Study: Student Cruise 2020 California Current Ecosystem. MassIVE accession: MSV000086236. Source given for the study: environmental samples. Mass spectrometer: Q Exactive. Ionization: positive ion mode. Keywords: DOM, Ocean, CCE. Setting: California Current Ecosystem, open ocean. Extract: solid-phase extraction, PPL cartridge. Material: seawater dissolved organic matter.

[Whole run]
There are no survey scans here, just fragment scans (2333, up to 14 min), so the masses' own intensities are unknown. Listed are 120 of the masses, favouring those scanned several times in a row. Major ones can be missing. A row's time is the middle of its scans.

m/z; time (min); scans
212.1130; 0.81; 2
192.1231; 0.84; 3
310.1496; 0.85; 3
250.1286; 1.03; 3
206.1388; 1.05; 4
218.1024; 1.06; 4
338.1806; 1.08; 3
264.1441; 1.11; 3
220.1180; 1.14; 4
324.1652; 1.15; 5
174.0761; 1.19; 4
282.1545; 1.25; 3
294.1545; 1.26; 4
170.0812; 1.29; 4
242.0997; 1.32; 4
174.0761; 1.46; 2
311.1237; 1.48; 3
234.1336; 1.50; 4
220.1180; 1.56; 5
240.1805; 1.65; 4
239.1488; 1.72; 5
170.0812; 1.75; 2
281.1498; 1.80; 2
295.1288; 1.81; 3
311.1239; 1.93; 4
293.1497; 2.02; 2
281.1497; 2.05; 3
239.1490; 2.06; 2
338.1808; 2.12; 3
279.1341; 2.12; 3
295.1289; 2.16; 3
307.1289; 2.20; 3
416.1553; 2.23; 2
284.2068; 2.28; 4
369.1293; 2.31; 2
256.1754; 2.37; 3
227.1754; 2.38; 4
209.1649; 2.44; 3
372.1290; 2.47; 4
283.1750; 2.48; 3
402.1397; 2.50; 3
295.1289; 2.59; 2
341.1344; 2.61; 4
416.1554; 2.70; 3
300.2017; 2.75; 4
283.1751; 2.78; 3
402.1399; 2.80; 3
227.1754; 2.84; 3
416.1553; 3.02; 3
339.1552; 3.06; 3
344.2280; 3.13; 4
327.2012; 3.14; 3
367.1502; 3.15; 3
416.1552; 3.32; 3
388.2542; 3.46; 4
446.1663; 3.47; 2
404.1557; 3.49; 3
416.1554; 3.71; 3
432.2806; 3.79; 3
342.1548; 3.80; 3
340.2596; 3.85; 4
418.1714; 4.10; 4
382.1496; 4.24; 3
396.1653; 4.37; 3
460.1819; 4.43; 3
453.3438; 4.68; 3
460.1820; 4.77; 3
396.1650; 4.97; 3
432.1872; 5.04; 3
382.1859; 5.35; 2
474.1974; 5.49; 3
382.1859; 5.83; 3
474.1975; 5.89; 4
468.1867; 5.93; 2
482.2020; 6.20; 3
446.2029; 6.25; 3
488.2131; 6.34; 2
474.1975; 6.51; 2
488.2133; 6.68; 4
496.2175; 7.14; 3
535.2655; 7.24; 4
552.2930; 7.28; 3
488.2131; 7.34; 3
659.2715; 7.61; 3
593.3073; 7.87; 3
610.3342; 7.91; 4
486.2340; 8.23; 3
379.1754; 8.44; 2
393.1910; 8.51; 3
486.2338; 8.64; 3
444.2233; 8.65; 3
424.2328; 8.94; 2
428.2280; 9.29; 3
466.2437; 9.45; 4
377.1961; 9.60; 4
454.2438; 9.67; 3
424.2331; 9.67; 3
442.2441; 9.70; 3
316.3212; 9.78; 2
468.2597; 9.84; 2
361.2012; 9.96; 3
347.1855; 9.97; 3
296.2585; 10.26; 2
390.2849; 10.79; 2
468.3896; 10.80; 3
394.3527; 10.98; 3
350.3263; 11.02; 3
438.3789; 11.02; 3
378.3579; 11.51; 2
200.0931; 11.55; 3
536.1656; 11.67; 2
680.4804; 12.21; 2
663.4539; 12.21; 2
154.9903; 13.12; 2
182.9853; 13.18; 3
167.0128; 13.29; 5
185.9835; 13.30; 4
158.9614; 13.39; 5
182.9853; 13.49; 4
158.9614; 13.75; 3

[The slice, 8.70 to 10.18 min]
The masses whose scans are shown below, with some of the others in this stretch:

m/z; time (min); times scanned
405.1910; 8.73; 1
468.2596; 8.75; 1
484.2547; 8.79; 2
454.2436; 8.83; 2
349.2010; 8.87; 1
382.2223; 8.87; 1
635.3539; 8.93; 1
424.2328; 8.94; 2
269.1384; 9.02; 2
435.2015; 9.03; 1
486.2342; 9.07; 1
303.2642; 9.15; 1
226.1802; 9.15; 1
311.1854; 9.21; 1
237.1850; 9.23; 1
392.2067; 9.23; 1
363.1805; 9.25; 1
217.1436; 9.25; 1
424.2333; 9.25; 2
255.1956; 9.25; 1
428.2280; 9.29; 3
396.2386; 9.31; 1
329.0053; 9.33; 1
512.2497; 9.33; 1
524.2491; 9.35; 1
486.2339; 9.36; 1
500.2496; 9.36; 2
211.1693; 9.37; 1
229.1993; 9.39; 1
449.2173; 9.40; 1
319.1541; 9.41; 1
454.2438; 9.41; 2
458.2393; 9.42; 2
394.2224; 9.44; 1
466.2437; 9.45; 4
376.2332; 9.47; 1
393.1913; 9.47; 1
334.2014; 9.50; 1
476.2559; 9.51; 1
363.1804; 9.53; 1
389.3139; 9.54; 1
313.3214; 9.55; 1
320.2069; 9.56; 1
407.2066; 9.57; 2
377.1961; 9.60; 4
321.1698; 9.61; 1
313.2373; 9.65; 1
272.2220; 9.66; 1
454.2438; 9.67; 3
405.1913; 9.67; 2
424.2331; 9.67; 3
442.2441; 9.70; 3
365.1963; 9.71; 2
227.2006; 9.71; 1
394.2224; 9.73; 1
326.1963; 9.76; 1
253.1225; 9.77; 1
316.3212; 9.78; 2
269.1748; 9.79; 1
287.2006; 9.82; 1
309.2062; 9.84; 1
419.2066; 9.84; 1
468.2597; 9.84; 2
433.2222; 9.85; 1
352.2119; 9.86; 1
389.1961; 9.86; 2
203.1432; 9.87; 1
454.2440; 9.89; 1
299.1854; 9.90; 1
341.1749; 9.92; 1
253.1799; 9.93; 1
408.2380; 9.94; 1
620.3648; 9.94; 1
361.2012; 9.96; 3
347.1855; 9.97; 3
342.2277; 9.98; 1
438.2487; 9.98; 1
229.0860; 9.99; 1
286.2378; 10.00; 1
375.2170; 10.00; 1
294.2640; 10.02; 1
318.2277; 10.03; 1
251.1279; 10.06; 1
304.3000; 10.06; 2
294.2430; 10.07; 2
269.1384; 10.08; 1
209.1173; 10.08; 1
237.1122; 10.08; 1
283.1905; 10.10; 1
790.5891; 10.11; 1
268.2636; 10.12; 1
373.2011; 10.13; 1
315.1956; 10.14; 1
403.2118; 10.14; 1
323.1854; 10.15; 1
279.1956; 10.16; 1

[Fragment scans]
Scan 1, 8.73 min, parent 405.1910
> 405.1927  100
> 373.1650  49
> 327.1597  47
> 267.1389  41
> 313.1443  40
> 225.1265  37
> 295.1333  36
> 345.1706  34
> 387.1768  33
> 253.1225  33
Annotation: Ion formula C22H29O7+; adduct and structure open. (p = 1.00)

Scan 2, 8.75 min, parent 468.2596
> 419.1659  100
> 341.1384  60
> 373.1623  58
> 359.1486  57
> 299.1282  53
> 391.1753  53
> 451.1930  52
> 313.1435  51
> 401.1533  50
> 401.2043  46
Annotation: Likely formula C24H34O8 ([M+NH4]+, ion C24H38NO8+). Some main peaks are unassigned, so the spectrum may be mixed.

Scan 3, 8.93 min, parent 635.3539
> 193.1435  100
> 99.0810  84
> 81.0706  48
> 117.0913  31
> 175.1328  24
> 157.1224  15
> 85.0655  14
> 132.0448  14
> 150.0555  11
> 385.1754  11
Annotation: Likely formula C33H50N2O10 ([M+H]+, ion C33H51N2O10+). (p = 0.93)

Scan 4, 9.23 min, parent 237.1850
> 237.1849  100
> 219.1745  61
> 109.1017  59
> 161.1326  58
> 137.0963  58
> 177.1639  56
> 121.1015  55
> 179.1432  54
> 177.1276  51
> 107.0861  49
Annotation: Ion formula C15H25O2+; adduct and structure open. (p = 1.00) Likely class: Prenol lipids.

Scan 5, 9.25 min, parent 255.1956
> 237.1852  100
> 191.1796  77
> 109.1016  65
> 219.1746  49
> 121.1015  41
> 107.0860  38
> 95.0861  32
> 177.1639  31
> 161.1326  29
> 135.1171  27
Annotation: Ion formula C15H27O3+; adduct and structure open. (p = 1.00)

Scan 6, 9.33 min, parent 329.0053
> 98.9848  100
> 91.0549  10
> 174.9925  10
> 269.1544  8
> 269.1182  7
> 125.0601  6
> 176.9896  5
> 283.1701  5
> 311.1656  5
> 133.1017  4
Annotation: By mass alone: 125.0601 C7H9O2+, 91.0549 C7H7+. Ranked ion formulas (unconfirmed): C12H10O9P+ 0.28. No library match.

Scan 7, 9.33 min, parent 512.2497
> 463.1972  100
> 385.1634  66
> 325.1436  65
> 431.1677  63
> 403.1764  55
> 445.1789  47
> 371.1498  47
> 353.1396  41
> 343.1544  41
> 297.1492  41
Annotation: Likely formula C25H34O10 ([M+NH4]+, ion C25H38NO10+). (p = 0.93)

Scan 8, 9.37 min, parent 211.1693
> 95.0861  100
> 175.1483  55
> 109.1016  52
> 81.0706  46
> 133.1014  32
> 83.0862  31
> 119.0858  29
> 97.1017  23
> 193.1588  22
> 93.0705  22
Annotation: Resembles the [M+H-H2O]+ spectrum of 3-hydroxylauric acid (CCCCCCCCCC(O)CC(=O)O, m/z 199.1693); the precursor differs by +C. (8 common, 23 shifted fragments) That gives C13H23O2+. The link is tentative.

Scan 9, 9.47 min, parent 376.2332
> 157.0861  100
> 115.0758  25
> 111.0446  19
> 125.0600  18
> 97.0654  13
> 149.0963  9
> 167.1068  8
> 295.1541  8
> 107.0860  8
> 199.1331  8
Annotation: Likely formula C18H30O7 ([M+NH4]+, ion C18H34NO7+). (p = 0.95)

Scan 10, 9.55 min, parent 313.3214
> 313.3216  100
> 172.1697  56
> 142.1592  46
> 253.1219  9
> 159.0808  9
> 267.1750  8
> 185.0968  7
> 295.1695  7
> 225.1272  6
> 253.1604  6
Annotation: Likely formula C19H40N2O ([M+H]+, ion C19H41N2O+). (p = 0.93)

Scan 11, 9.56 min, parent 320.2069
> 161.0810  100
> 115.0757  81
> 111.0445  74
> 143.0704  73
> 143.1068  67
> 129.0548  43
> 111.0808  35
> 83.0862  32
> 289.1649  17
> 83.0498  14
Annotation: Likely formula C15H26O6 ([M+NH4]+, ion C15H30NO6+). (p = 0.99)

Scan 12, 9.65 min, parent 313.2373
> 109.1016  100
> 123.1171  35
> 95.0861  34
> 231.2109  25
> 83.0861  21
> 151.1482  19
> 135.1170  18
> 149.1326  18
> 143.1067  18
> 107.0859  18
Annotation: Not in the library, but it fragments like Nephrosteranic acid (CCCCCCCCCCCC1OC(=O)C(C)C1C(=O)O) offset by +14.0157 = +CH2. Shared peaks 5, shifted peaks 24. Likely C18H32O4, observed as [M+H]+. The link is tentative.

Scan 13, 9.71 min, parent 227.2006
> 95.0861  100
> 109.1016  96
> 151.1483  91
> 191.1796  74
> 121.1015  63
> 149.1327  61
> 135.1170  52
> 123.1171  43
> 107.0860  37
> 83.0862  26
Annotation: Ion formula C14H27O2+; adduct and structure open. (p = 1.00)

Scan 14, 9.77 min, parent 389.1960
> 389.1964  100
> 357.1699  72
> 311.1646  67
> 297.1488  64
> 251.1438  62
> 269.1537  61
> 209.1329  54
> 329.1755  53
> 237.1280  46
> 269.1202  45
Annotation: Ion formula C22H29O6+; adduct and structure open. (p = 1.00)

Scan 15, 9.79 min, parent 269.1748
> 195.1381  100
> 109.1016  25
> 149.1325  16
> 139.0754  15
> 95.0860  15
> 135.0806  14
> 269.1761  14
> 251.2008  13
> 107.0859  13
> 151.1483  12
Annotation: Likely formula C15H24O4 ([M+H]+, ion C15H25O4+). (p = 0.89)

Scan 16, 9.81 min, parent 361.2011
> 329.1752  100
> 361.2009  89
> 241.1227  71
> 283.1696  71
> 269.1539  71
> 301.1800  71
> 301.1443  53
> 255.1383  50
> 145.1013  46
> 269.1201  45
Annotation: Ion formula C21H29O5+; adduct and structure open. (p = 1.00)

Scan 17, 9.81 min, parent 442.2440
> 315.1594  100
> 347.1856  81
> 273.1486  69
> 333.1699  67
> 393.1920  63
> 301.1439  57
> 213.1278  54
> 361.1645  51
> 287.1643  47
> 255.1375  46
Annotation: Likely formula C22H32O8 ([M+NH4]+, ion C22H36NO8+). (p = 0.94)

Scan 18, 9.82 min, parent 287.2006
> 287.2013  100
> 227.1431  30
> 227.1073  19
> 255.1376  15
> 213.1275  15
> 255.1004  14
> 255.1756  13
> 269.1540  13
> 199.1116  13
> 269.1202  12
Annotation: Ion formula C19H27O2+; adduct and structure open. (p = 0.99)

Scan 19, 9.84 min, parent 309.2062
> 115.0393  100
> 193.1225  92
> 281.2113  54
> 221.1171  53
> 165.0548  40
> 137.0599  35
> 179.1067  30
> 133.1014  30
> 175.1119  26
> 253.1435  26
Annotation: Ion formula C18H29O4+; adduct and structure open. (p = 1.00)

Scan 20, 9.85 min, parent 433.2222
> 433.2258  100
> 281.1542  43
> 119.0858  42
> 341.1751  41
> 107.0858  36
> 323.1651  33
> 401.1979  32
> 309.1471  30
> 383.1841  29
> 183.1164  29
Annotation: Ion formula C24H33O7+; adduct and structure open. (p = 1.00)

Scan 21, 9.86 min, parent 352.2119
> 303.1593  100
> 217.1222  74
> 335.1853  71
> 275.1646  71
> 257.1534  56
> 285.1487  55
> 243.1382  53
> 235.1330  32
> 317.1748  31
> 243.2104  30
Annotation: Likely formula C19H26O5 ([M+NH4]+, ion C19H30NO5+). (p = 0.96)

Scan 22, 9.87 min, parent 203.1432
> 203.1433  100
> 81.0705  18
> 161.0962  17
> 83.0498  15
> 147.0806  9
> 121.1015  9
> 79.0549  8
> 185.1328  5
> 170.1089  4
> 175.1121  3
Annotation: Ion formula C14H19O+; adduct and structure open. (p = 1.00)

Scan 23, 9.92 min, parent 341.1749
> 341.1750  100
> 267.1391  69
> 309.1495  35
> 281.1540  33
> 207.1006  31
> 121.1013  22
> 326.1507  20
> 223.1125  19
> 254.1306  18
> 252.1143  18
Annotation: Ion formula C21H25O4+; adduct and structure open. (p = 0.98)

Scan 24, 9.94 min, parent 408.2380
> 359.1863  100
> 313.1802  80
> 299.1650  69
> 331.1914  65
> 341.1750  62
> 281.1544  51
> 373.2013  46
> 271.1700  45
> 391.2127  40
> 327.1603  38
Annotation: Likely formula C22H30O6 ([M+NH4]+, ion C22H34NO6+). (p = 0.99)

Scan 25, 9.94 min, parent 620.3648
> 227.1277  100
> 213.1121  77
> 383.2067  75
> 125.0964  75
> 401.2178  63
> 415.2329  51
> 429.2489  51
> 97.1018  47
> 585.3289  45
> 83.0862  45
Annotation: Likely formula C30H50O12 ([M+NH4]+, ion C30H54NO12+). (p = 1.00) Likely class: Glycerolipids.

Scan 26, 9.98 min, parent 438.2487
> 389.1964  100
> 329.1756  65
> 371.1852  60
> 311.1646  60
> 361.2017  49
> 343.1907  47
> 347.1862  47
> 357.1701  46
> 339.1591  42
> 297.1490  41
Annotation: Likely formula C23H32O7 ([M+NH4]+, ion C23H36NO7+). (p = 0.97)

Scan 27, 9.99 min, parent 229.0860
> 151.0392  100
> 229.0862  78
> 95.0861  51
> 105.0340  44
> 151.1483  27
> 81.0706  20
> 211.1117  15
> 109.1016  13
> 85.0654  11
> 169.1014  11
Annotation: Likely formula C14H12O3 ([M+H]+, ion C14H13O3+). (p = 0.99)

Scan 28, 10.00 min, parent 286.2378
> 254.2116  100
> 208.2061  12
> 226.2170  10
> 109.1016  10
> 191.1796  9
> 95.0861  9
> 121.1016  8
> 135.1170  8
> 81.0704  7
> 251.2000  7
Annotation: Likely formula C16H31NO3 ([M+H]+, ion C16H32NO3+). (p = 0.98)

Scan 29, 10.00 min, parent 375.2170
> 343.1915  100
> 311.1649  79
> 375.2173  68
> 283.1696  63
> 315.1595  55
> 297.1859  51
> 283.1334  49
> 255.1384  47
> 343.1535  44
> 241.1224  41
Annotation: Ion formula C22H31O5+; adduct and structure open. (p = 1.00)

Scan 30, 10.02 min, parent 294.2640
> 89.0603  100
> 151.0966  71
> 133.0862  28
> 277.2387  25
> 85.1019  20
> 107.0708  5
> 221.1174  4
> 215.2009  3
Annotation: Likely formula C15H32O4 ([M+NH4]+, ion C15H36NO4+). (p = 0.98).
Ranked candidates for C15H32O4 [M+NH4]+:
- 45% 2-[2-(2-nonoxyethoxy)ethoxy]ethanol, CCCCCCCCCOCCOCCOCCO
- 4% 2-[2-[2-(7-methyloctoxy)ethoxy]ethoxy]ethanol, CC(C)CCCCCCOCCOCCOCCO
- 51% other

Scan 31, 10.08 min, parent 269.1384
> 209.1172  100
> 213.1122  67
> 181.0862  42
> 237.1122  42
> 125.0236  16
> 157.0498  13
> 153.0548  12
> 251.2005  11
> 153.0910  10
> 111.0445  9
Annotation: Likely formula C14H20O5 ([M+H]+, ion C14H21O5+). (p = 0.95)

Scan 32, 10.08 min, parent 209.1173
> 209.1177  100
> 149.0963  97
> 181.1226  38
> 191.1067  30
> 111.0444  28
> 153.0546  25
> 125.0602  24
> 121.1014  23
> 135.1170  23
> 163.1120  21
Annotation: Ion formula C12H17O3+; adduct and structure open. (p = 1.00)

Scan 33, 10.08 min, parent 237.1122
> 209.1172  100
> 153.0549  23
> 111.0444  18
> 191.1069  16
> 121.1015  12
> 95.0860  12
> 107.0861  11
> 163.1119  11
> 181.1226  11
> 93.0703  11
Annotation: Ion formula C13H17O4+; adduct and structure open. (p = 0.99).
Ranked candidates for C13H16O4 [M+H]+:
- 11% CC1(C)CC(=O)C2=C(C1)OC1OC(=O)CC21C
- 6% CC1(C)CC(=O)C2=C(C1)OC1(CCC(=O)O1)C2
- 83% other

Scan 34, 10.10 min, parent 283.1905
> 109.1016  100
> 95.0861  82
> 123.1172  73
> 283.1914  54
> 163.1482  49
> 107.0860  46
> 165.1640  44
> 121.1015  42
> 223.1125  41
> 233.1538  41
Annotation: Likely formula C16H26O4 ([M+H]+, ion C16H27O4+). (p = 0.83)

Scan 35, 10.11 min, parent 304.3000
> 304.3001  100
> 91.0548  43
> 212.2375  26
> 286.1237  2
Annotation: Benzododecinium, CCCCCCCCCCCC[N+](C)(C)Cc1ccccc1 or a close isomer (C21H38N, [M]+). (p = 0.97)

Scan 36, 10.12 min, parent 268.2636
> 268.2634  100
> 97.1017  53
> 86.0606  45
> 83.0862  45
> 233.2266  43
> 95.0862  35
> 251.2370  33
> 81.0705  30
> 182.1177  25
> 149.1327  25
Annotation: Ion formula C17H34NO+; adduct and structure open. (p = 1.00)

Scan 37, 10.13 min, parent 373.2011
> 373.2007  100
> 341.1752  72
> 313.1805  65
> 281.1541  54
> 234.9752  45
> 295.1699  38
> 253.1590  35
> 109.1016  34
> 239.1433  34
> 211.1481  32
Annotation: Ion formula C22H29O5+; adduct and structure open. (p = 1.00)

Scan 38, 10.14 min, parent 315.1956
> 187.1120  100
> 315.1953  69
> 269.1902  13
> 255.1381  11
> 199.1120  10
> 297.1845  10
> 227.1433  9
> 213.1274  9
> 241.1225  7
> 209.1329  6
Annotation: [M+H]+ of C20H26O3. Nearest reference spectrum 1,4a-dimethyl-9-oxo-7-propan-2-yl-3,4,10,10a-tetrahydro-2H-phenanthrene-1-carboxylic acid, CC(C)c1ccc2c(c1)C(=O)CC1C(C)(C(=O)O)CCCC21C; the fit is partial, so an isomer is as likely.

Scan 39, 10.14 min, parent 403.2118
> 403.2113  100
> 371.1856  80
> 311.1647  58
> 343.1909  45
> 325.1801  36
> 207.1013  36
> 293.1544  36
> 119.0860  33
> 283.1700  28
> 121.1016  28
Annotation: Ion formula C23H31O6+; adduct and structure open. (p = 1.00)

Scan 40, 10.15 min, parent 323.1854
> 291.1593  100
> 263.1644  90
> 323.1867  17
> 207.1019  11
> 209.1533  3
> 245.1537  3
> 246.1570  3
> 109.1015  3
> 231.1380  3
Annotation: Likely formula C18H26O5 ([M+H]+, ion C18H27O5+). (p = 0.96)

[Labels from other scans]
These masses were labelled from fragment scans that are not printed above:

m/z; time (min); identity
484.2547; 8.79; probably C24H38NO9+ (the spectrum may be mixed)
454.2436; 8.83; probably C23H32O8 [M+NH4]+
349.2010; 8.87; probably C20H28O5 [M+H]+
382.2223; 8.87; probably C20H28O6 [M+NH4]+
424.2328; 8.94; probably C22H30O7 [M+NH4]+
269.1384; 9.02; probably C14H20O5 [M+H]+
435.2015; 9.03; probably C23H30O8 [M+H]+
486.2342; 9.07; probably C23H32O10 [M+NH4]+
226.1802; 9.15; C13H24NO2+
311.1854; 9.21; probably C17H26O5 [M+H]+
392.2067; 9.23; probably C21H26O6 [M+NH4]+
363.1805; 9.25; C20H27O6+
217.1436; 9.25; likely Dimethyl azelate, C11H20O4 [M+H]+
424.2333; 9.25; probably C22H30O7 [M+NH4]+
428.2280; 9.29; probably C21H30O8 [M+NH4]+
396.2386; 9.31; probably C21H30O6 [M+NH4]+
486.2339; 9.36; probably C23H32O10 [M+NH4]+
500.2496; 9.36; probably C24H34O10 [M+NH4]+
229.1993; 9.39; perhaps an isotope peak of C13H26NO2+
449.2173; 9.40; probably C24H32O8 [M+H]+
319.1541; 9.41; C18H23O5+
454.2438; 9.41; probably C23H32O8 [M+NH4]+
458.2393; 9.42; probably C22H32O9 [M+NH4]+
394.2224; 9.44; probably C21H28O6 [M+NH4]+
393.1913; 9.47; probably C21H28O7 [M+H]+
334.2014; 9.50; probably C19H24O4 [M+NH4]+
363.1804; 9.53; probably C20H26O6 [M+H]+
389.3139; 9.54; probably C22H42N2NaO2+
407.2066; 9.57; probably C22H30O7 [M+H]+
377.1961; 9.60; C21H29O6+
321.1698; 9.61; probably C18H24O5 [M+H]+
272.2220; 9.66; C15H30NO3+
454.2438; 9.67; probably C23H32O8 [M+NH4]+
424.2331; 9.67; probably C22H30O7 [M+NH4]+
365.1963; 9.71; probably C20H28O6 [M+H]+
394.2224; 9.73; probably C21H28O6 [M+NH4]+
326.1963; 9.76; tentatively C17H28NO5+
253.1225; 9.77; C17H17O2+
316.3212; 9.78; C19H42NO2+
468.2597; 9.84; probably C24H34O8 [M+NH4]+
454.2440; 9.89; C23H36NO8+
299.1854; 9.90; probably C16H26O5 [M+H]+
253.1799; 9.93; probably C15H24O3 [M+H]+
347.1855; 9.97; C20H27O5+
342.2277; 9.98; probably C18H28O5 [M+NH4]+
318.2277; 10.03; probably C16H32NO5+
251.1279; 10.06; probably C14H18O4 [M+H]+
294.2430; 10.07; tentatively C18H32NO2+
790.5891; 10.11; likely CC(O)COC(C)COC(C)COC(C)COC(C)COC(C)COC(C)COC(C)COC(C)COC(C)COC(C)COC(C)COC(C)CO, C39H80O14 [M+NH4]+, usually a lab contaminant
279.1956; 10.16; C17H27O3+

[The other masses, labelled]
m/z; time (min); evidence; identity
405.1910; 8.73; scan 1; C22H29O7+
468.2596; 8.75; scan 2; probably C24H34O8 [M+NH4]+ (the spectrum may be mixed)
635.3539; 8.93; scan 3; probably C33H50N2O10 [M+H]+
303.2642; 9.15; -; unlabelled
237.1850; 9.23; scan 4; C15H25O2+
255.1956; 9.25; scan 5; C15H27O3+
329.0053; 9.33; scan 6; unlabelled
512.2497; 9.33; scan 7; probably C25H34O10 [M+NH4]+
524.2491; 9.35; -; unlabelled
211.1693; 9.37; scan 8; C13H23O2+
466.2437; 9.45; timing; probably [M+NH4]+ of the molecule that gives 449.2173 (C24H32O8)
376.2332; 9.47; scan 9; probably C18H30O7 [M+NH4]+
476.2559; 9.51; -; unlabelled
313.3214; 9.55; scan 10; probably C19H40N2O [M+H]+
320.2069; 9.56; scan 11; probably C15H26O6 [M+NH4]+
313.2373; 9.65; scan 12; probably C18H32O4 [M+H]+
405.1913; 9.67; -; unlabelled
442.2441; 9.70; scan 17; probably C22H32O8 [M+NH4]+
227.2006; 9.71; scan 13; C14H27O2+
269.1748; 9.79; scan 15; probably C15H24O4 [M+H]+
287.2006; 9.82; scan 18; C19H27O2+
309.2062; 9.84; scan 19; C18H29O4+
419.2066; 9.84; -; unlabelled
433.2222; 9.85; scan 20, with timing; probably [M+H-H2O]+ of the molecule that gives 468.2597 (C24H34O8)
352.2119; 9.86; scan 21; probably C19H26O5 [M+NH4]+
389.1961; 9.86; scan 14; C22H29O6+
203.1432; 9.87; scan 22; C14H19O+
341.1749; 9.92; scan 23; C21H25O4+
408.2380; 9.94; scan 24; probably C22H30O6 [M+NH4]+
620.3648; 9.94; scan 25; probably C30H50O12 [M+NH4]+
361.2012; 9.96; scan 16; C21H29O5+
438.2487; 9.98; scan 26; probably C23H32O7 [M+NH4]+
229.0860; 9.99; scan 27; probably C14H12O3 [M+H]+
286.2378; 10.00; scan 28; probably C16H31NO3 [M+H]+
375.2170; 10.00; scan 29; C22H31O5+
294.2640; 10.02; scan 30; probably C15H32O4 [M+NH4]+
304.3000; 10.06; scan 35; Benzododecinium or an isomer, C21H38N [M]+, usually a lab contaminant
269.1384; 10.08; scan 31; probably C14H20O5 [M+H]+
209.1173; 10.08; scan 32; C12H17O3+
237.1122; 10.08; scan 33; C13H17O4+
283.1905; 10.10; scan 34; probably C16H26O4 [M+H]+
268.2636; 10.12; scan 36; C17H34NO+
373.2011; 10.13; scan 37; C22H29O5+
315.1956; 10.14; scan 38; tentatively 1,4a-dimethyl-9-oxo-7-propan-2-yl-3,4,10,10a-tetrahydro-2H-phenanthrene-1-carboxylic acid or an isomer, C20H26O3 [M+H]+
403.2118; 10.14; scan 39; C23H31O6+
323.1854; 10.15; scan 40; probably C18H26O5 [M+H]+

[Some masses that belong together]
- At 9.40 min, 2 masses probably come from one molecule, C24H32O8: 449.2173 [M+H]+ and 466.2437 [M+NH4]+.
- At 9.84 min, 2 masses probably come from one molecule, C24H34O8: 468.2597 [M+NH4]+ and 433.2222 [M+H-H2O]+.